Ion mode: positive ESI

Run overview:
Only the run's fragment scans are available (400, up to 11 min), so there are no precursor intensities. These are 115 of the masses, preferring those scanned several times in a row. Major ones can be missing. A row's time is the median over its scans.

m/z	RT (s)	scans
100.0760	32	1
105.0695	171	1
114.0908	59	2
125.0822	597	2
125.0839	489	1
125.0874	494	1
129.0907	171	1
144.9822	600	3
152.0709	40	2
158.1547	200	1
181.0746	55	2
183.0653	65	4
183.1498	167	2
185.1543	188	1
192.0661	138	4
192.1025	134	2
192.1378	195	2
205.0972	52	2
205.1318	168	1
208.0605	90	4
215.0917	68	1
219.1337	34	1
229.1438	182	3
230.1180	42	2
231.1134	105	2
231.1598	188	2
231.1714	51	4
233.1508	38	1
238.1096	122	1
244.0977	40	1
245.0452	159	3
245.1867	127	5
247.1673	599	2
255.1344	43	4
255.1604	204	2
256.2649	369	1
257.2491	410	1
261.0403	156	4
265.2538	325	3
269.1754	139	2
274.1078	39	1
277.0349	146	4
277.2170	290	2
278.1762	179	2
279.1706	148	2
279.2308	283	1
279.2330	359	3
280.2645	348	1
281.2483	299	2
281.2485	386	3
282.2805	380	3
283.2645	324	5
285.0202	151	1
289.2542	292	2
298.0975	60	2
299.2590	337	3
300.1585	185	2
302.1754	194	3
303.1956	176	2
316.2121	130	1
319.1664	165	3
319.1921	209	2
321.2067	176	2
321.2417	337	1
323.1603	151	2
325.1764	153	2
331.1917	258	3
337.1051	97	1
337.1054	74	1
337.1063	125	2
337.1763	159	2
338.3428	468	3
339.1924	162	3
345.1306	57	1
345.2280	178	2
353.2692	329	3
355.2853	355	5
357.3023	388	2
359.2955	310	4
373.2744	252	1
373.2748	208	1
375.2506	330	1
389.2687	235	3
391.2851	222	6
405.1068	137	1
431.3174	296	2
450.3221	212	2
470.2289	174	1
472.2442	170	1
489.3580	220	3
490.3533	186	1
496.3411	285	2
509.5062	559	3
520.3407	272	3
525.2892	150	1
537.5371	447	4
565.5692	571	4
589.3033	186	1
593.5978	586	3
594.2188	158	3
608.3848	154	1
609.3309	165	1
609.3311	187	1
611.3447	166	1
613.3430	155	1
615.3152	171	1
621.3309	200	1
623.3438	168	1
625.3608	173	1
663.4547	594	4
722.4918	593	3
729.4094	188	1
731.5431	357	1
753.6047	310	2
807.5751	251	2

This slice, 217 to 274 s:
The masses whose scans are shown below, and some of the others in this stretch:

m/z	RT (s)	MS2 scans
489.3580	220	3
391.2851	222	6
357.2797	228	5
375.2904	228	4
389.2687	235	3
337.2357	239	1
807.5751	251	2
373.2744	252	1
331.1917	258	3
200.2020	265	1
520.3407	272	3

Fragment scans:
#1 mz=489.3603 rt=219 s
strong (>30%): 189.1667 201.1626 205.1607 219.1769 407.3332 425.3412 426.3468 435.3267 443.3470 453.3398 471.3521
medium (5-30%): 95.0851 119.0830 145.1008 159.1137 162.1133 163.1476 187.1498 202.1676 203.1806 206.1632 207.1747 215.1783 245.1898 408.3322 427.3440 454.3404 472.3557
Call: Composition C30H49O5+; not identified further. This scan alone may not settle the call.

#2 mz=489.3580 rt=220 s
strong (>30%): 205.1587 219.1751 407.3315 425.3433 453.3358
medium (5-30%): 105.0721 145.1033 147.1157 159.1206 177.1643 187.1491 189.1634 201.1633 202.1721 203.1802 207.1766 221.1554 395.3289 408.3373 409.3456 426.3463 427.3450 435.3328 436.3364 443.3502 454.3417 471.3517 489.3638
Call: Ion C30H49O5+, likely [M+H]+ of C30H48O5; structure open. Likely class: Prenol lipids.
Fragment ions:
453.3358 C30H45O3+ (2 H2O lost)
443.3502 C29H47O3+ (CH2O2 lost)
425.3433 C29H45O2+ (CH2O2 + H2O lost)
409.3456 C29H45O+ (CH4O4 lost)
407.3315 C29H43O+
395.3289 C28H43O+ (C2H6O4 lost)
219.1751 C15H23O+
205.1587 C14H21O+
203.1802 C15H23+
201.1633 C15H21+
189.1634 C14H21+
187.1491 C14H19+
177.1643 C13H21+
147.1157 C11H15+
Ranked candidates for C30H48O5 [M+H]+:
euscaphic acid, CC1CCC2(C(=O)O)CCC3(C)C(=CCC4C5(C)CC(O)C(O)C(C)(C)C5CCC43C)C2C1(C)O: 8%
bayogenin, CC1(C)CCC2(C(=O)O)CCC3(C)C(=CCC4C5(C)CC(O)C(O)C(C)(CO)C5CCC43C)C2C1: 6%
Asiatic Acid, CC1CCC2(C(=O)O)CCC3(C)C(=CCC4C5(C)CC(O)C(O)C(C)(CO)C5CCC43C)C2C1C: 6%
Madasiatic acid, CC1CCC2(C(=O)O)CCC3(C)C(=CCC4C5(C)CC(O)C(O)C(C)(C)C5C(O)CC43C)C2C1C: 6%
none of these: 74%

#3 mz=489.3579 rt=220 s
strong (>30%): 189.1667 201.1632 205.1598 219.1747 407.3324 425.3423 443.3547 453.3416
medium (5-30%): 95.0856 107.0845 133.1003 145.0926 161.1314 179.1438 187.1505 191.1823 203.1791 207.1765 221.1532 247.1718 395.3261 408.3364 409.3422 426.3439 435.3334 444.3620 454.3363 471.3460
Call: Tentatively euscaphic acid, CC1CCC2(C(=O)O)CCC3(C)C(=CCC4C5(C)CC(O)C(O)C(C)(C)C5CCC43C)C2C1(C)O or a related isomer (C30H48O5, [M+H]+). Likely class: Prenol lipids.
Fragment ions:
471.3460 C30H47O4+ (H2O lost)
444.3620 C29H48O3+•
425.3423 C29H45O2+ (CH2O2 + H2O lost)
407.3324 C29H43O+
221.1532 C14H21O2+
219.1747 C15H23O+
205.1598 C14H21O+
203.1791 C15H23+
201.1632 C15H21+
179.1438 C12H19O+
161.1314 C12H17+
133.1003 C10H13+
107.0845 C8H11+
95.0856 C7H11+
Ranked candidates for C30H48O5 [M+H]+:
euscaphic acid, CC1CCC2(C(=O)O)CCC3(C)C(=CCC4C5(C)CC(O)C(O)C(C)(C)C5CCC43C)C2C1(C)O: 40%
Madasiatic acid, CC1CCC2(C(=O)O)CCC3(C)C(=CCC4C5(C)CC(O)C(O)C(C)(C)C5C(O)CC43C)C2C1C: 10%
arjunic acid, CC1(C)CCC2(C(=O)O)CCC3(C)C(=CCC4C5(C)CC(O)C(O)C(C)(C)C5CCC43C)C2C1O: 6%
uncaric acid, CC1CCC2(C(=O)O)CCC3(C)C(=CCC4C5(C)CCC(O)C(C)(C)C5C(O)CC43C)C2C1(C)O: 5%
CC1(C)CCC2(C(=O)O)CCC3(C)C(=CCC4C5(C)CC(O)C(O)C(C)(C)C5CCC43C)C2(O)C1: 4%
none of these: 35%

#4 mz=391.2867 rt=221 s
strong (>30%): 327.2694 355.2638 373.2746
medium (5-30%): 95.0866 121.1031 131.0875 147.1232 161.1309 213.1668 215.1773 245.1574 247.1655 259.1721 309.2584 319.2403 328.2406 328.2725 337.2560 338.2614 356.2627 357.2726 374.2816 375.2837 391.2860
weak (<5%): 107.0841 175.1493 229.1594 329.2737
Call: Tentatively 12-Ketolithocholic acid, CC(CCC(=O)O)C1CCC2C3CCC4CC(O)CCC4(C)C3CC(=O)C12C (C24H38O4, [M+H]+). Likely class: Steroids and steroid derivatives.
Fragment ions:
391.2860 C24H39O4+ precursor
374.2816 C24H38O3+•
373.2746 C24H37O3+ (H2O lost)
355.2638 C24H35O2+ (2 H2O lost)
327.2694 C23H35O+ (CH2O2 + H2O lost)
319.2403 C24H31+
309.2584 C23H33+
229.1594 C16H21O+ (C8H18O3 lost)
Ranked candidates for C24H38O4 [M+H]+:
12-Ketolithocholic acid, CC(CCC(=O)O)C1CCC2C3CCC4CC(O)CCC4(C)C3CC(=O)C12C: 57%
CC(CCC(=O)O)C1CCC2C3CCC4CCCCC4(C)C3C(=O)C(O)C12C: 7%
3beta-Hydroxy-11-oxo-5beta-cholan-24-oic Acid, CC(CCC(=O)O)C1CCC2C3CCC4CC(O)CCC4(C)C3C(=O)CC12C: 4%
3a,7k-chenodeoxy-cholic-acid, CC(CCC(=O)O)C1CCC2C3C(=O)CC4CC(O)CCC4(C)C3CCC12C: 4%
7beta-Hydroxy-12-oxo-5beta-cholan-24-oic Acid, CC(CCC(=O)O)C1CCC2C3C(O)CC4CCCCC4(C)C3CC(=O)C12C: 4%
none of these: 24%

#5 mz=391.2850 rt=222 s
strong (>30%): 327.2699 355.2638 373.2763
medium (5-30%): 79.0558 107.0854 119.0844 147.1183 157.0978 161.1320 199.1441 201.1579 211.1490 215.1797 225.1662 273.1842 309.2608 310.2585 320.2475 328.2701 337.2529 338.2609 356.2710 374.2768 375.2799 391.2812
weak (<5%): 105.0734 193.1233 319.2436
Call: Tentatively 12-Ketolithocholic acid, CC(CCC(=O)O)C1CCC2C3CCC4CC(O)CCC4(C)C3CC(=O)C12C (C24H38O4, [M+H]+). Likely class: Steroids and steroid derivatives.
Fragment ions:
391.2812 C24H39O4+ precursor
356.2710 C24H36O2+•
355.2638 C24H35O2+ (2 H2O lost)
337.2529 C24H33O+ (3 H2O lost)
327.2699 C23H35O+ (CH2O2 + H2O lost)
319.2436 C24H31+
273.1842 C18H25O2+ (C6H14O2 lost)
215.1797 C16H23+ (C8H16O4 lost)
211.1490 C16H19+
193.1233 C12H17O2+ (C12H22O2 lost)
161.1320 C12H17+
119.0844 C9H11+
107.0854 C8H11+
Ranked candidates for C24H38O4 [M+H]+:
12-Ketolithocholic acid, CC(CCC(=O)O)C1CCC2C3CCC4CC(O)CCC4(C)C3CC(=O)C12C: 57%
CC(CCC(=O)O)C1CCC2C3CCC4CCCCC4(C)C3C(=O)C(O)C12C: 7%
3beta-Hydroxy-11-oxo-5beta-cholan-24-oic Acid, CC(CCC(=O)O)C1CCC2C3CCC4CC(O)CCC4(C)C3C(=O)CC12C: 4%
3a,7k-chenodeoxy-cholic-acid, CC(CCC(=O)O)C1CCC2C3C(=O)CC4CC(O)CCC4(C)C3CCC12C: 4%
7beta-Hydroxy-12-oxo-5beta-cholan-24-oic Acid, CC(CCC(=O)O)C1CCC2C3C(O)CC4CCCCC4(C)C3CC(=O)C12C: 4%
none of these: 24%

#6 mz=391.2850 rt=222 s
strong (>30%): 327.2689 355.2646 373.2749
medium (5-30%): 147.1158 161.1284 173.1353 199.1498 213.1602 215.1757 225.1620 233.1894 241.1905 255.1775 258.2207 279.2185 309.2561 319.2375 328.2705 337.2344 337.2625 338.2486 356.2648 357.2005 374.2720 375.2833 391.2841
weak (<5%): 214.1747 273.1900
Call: Composition C24H39O4+; not identified further. This scan alone may not settle the call.
Fragment ions:
391.2841 C24H39O4+ precursor
373.2749 C24H37O3+ (H2O lost)
355.2646 C24H35O2+ (2 H2O lost)
327.2689 C23H35O+ (CH2O2 + H2O lost)
309.2561 C23H33+
233.1894 C16H25O+ (C8H14O3 lost)
147.1158 C11H15+

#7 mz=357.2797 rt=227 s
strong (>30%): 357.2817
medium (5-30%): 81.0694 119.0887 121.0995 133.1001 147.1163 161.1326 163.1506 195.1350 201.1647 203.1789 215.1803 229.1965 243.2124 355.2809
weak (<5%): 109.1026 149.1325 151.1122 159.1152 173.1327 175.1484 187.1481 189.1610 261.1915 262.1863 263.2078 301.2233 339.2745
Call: Ranked ion formulas (unconfirmed): C24H37O2+ 0.64. Under C24H37O2+: fragment formulas: 215.1803 C16H23+, 203.1789 C15H23+, 201.1647 C15H21+, 187.1481 C14H19+, 175.1484 C13H19+, 173.1327 C13H17+, 161.1326 C12H17+, 151.1122 C10H15O+, 149.1325 C11H17+, 147.1163 C11H15+, 133.1001 C10H13+, 81.0694 C6H9+. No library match.

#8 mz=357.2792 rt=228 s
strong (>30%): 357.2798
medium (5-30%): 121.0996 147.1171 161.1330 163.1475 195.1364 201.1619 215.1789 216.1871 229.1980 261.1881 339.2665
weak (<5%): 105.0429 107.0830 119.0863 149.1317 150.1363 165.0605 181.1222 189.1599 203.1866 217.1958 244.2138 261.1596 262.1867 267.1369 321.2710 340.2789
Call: Composition C24H37O2+; not identified further.

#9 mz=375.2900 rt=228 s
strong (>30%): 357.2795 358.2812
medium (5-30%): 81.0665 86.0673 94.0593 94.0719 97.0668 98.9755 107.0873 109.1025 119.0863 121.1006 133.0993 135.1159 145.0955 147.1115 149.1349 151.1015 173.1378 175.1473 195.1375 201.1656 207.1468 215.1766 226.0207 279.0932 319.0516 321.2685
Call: Composition C24H39O3+; not identified further. Likely class: Steroids and steroid derivatives.
Fragment ions:
357.2795 C24H37O2+ (H2O lost)
195.1375 C12H19O2+ (C12H20O lost)
175.1473 C13H19+
135.1159 C10H15+
121.1006 C9H13+
119.0863 C9H11+

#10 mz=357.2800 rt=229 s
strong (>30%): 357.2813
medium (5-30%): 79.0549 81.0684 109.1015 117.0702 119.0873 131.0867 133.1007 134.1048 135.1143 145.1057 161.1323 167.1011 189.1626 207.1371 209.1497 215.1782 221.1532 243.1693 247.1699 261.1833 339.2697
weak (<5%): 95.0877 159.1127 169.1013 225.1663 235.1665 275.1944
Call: Composition C24H37O2+; not identified further.

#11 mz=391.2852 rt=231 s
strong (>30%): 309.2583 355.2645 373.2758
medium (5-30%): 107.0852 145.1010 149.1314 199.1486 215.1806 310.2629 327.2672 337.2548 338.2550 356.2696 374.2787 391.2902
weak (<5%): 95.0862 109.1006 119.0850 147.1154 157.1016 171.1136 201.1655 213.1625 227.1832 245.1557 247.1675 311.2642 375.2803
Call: [M+H]+, C24H38O4, O=C1CC2C(CCC3CC(O)CCC32C)C2CCC(C(C)CCC(=O)O)C12C, 12-Ketolithocholic acid [level 2]. Belongs to Steroids and steroid derivatives.
Fragment ions:
373.2758 C24H37O3+ (H2O lost)
355.2645 C24H35O2+ (2 H2O lost)
327.2672 C23H35O+ (CH2O2 + H2O lost)
309.2583 C23H33+
247.1675 C16H23O2+ (C8H16O2 lost)
215.1806 C16H23+ (C8H16O4 lost)
213.1625 C16H21+ (C8H18O4 lost)
199.1486 C15H19+ (C9H20O4 lost)
149.1314 C11H17+
145.1010 C11H13+

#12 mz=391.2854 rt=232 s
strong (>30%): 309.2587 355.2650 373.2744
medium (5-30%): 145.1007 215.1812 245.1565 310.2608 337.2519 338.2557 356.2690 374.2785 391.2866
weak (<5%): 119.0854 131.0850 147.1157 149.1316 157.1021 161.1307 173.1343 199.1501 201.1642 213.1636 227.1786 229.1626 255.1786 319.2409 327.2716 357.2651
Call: [M+H]+, C24H38O4, CC(CCC(=O)O)C1CCC2C3CCC4CC(O)CCC4(C)C3CC(=O)C12C, 12-Ketolithocholic acid [level 2]. Compound class: Lipids and lipid-like molecules > Steroids and steroid derivatives.
Fragment ions:
391.2866 C24H39O4+ precursor
373.2744 C24H37O3+ (H2O lost)
355.2650 C24H35O2+ (2 H2O lost)
337.2519 C24H33O+ (3 H2O lost)
319.2409 C24H31+
309.2587 C23H33+
227.1786 C17H23+ (C7H16O4 lost)
213.1636 C16H21+ (C8H18O4 lost)
201.1642 C15H21+ (C9H18O4 lost)
149.1316 C11H17+
145.1007 C11H13+

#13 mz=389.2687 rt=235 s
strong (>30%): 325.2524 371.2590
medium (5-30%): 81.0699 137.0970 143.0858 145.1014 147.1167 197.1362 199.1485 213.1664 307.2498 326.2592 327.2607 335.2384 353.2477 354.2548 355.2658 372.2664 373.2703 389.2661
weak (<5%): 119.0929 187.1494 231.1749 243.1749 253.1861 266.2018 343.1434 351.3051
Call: Composition C24H37O4+; not identified further. Likely class: Steroids and steroid derivatives.
Fragment ions:
389.2661 C24H37O4+ precursor
372.2664 C24H36O3+•
371.2590 C24H35O3+ (H2O lost)
354.2548 C24H34O2+•
353.2477 C24H33O2+ (2 H2O lost)
335.2384 C24H31O+ (3 H2O lost)
326.2592 C23H34O+•
325.2524 C23H33O+ (CH2O2 + H2O lost)
243.1749 C17H23O+ (C7H14O3 lost)
231.1749 C16H23O+ (C8H14O3 lost)
199.1485 C15H19+ (C9H18O4 lost)
147.1167 C11H15+
145.1014 C11H13+
143.0858 C11H11+
137.0970 C9H13O+
81.0699 C6H9+

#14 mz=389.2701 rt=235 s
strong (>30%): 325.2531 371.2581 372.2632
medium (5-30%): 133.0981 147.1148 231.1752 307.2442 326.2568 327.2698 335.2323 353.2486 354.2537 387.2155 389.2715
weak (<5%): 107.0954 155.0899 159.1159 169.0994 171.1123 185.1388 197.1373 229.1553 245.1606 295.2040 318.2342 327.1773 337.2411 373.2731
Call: Composition C24H37O4+; not identified further. Likely class: Steroids and steroid derivatives.
Fragment ions:
389.2715 C24H37O4+ precursor
371.2581 C24H35O3+ (H2O lost)
353.2486 C24H33O2+ (2 H2O lost)
327.2698 C23H35O+ (CH2O3 lost)
325.2531 C23H33O+ (CH2O2 + H2O lost)
231.1752 C16H23O+ (C8H14O3 lost)

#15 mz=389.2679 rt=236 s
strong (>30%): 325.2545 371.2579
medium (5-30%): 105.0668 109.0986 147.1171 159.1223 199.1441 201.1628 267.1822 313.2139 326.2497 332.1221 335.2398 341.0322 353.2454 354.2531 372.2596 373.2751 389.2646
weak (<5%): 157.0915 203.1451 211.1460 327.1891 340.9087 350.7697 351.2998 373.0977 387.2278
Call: Ion C24H37O4+, likely [M+H]+ of C24H36O4; structure open. Likely class: Steroids and steroid derivatives.
Fragment ions:
389.2646 C24H37O4+ precursor
371.2579 C24H35O3+ (H2O lost)
353.2454 C24H33O2+ (2 H2O lost)
325.2545 C23H33O+ (CH2O2 + H2O lost)
313.2139 C21H29O2+ (C3H8O2 lost)
201.1628 C15H21+ (C9H16O4 lost)
147.1171 C11H15+
Ranked candidates for C24H36O4 [M+H]+:
3,12-Diketocholanic acid, CC(CCC(=O)O)C1CCC2C3CCC4CC(=O)CCC4(C)C3CC(=O)C12C: 32%
7,12-Dioxo-5beta-cholan-24-oic acid, CC(CCC(=O)O)C1CCC2C3C(=O)CC4CCCCC4(C)C3CC(=O)C12C: 5%
none of these: 63%

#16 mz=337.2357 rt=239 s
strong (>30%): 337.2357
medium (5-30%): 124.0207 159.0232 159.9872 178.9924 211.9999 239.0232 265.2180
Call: Best ion formula, uncertain: C20H33O4+. This scan alone may not settle the call.

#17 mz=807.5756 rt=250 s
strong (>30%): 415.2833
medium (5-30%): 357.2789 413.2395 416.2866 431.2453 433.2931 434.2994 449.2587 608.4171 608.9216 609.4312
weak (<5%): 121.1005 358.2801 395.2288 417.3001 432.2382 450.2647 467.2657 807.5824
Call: Composition C48H80NaO8+; not identified further. Likely class: Steroids and steroid derivatives.
Fragment ions:
431.2453 C25H35O6+
357.2789 C24H37O2+

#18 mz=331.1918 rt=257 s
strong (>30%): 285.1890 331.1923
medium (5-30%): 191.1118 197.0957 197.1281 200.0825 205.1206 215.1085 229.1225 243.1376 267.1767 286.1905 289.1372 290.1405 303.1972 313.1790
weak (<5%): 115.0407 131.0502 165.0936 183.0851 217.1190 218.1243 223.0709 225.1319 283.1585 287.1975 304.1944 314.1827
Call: Composition C20H27O4+; not identified further. This scan alone may not settle the call.

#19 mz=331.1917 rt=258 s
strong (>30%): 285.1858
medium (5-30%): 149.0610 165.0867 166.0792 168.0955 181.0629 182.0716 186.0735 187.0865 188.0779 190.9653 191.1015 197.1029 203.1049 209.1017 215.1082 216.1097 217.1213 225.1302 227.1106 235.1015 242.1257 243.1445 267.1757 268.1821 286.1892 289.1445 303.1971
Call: Ion C20H27O4+, likely [M+H]+ of C20H26O4; structure open. Likely class: Prenol lipids.
Fragment ions:
303.1971 C19H27O3+ (CO lost)
289.1445 C17H21O4+ (C3H6 lost)
285.1858 C19H25O2+ (CH2O2 lost)
268.1821 C19H24O+•
267.1757 C19H23O+ (CH2O2 + H2O lost)
217.1213 C14H17O2+ (C6H10O2 lost)
Ranked candidates for C20H26O4 [M+H]+:
Carnosol, CC(C)c1cc2c(c(O)c1O)C13CCCC(C)(C)C1CC2OC3=O: 26%
CC(C)c1cc(O)c2c(c1O)C1CC3C(C)(C)CCCC23C(=O)O1: 6%
none of these: 68%

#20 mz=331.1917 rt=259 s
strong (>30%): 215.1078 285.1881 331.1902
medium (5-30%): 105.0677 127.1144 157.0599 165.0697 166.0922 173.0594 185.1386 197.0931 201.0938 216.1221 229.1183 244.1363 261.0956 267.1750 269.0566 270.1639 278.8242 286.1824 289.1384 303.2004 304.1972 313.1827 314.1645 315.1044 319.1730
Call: Ion C20H27O4+, likely [M+H]+ of C20H26O4; structure open.

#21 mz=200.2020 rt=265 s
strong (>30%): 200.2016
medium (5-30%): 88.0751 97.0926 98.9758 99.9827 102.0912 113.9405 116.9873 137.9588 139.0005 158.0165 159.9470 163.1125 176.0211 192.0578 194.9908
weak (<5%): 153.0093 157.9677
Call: Best ion formula, uncertain: C12H26NO+. This scan alone may not settle the call.

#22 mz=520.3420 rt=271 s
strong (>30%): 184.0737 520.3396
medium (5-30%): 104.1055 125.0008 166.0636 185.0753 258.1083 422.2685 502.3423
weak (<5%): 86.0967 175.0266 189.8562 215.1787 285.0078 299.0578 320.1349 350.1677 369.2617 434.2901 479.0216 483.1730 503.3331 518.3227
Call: LPC 18:2, C26H50NO7P, [M+H]+; lysophosphatidylcholine by its class-specific fragments.
Fragment ions:
520.3396 C26H51NO7P+ precursor
422.2685 C20H41NO6P+ (C6H10O lost)
258.1083 C8H21NO6P+
215.1787 C16H23+
184.0737 C5H15NO4P+
166.0636 C5H13NO3P+
86.0967 C5H12N+

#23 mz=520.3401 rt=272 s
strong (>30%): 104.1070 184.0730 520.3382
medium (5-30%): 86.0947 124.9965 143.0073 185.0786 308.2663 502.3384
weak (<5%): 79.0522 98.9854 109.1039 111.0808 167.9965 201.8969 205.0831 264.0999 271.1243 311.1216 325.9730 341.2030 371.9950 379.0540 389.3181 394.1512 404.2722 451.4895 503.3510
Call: Level 3: LPC 18:2 | C26H50NO7P | [M+H]+.
Fragment ions:
520.3382 C26H51NO7P+ precursor
184.0730 C5H15NO4P+
104.1070 C5H14NO+

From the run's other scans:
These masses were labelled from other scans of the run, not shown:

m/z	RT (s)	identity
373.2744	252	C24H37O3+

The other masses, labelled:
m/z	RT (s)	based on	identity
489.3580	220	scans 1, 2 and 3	tentatively euscaphic acid or an isomer, C30H48O5 [M+H]+
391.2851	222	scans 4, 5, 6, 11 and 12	putatively 12-Ketolithocholic acid, C24H38O4 [M+H]+
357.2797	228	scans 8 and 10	probably C24H37O2+
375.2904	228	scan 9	C24H39O3+
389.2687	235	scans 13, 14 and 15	probably C24H36O4 [M+H]+
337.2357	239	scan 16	tentatively C20H33O4+
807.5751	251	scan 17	C48H80NaO8+
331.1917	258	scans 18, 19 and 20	probably C20H26O4 [M+H]+
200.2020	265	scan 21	tentatively C12H26NO+
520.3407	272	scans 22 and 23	LPC 18:2, C26H50NO7P [M+H]+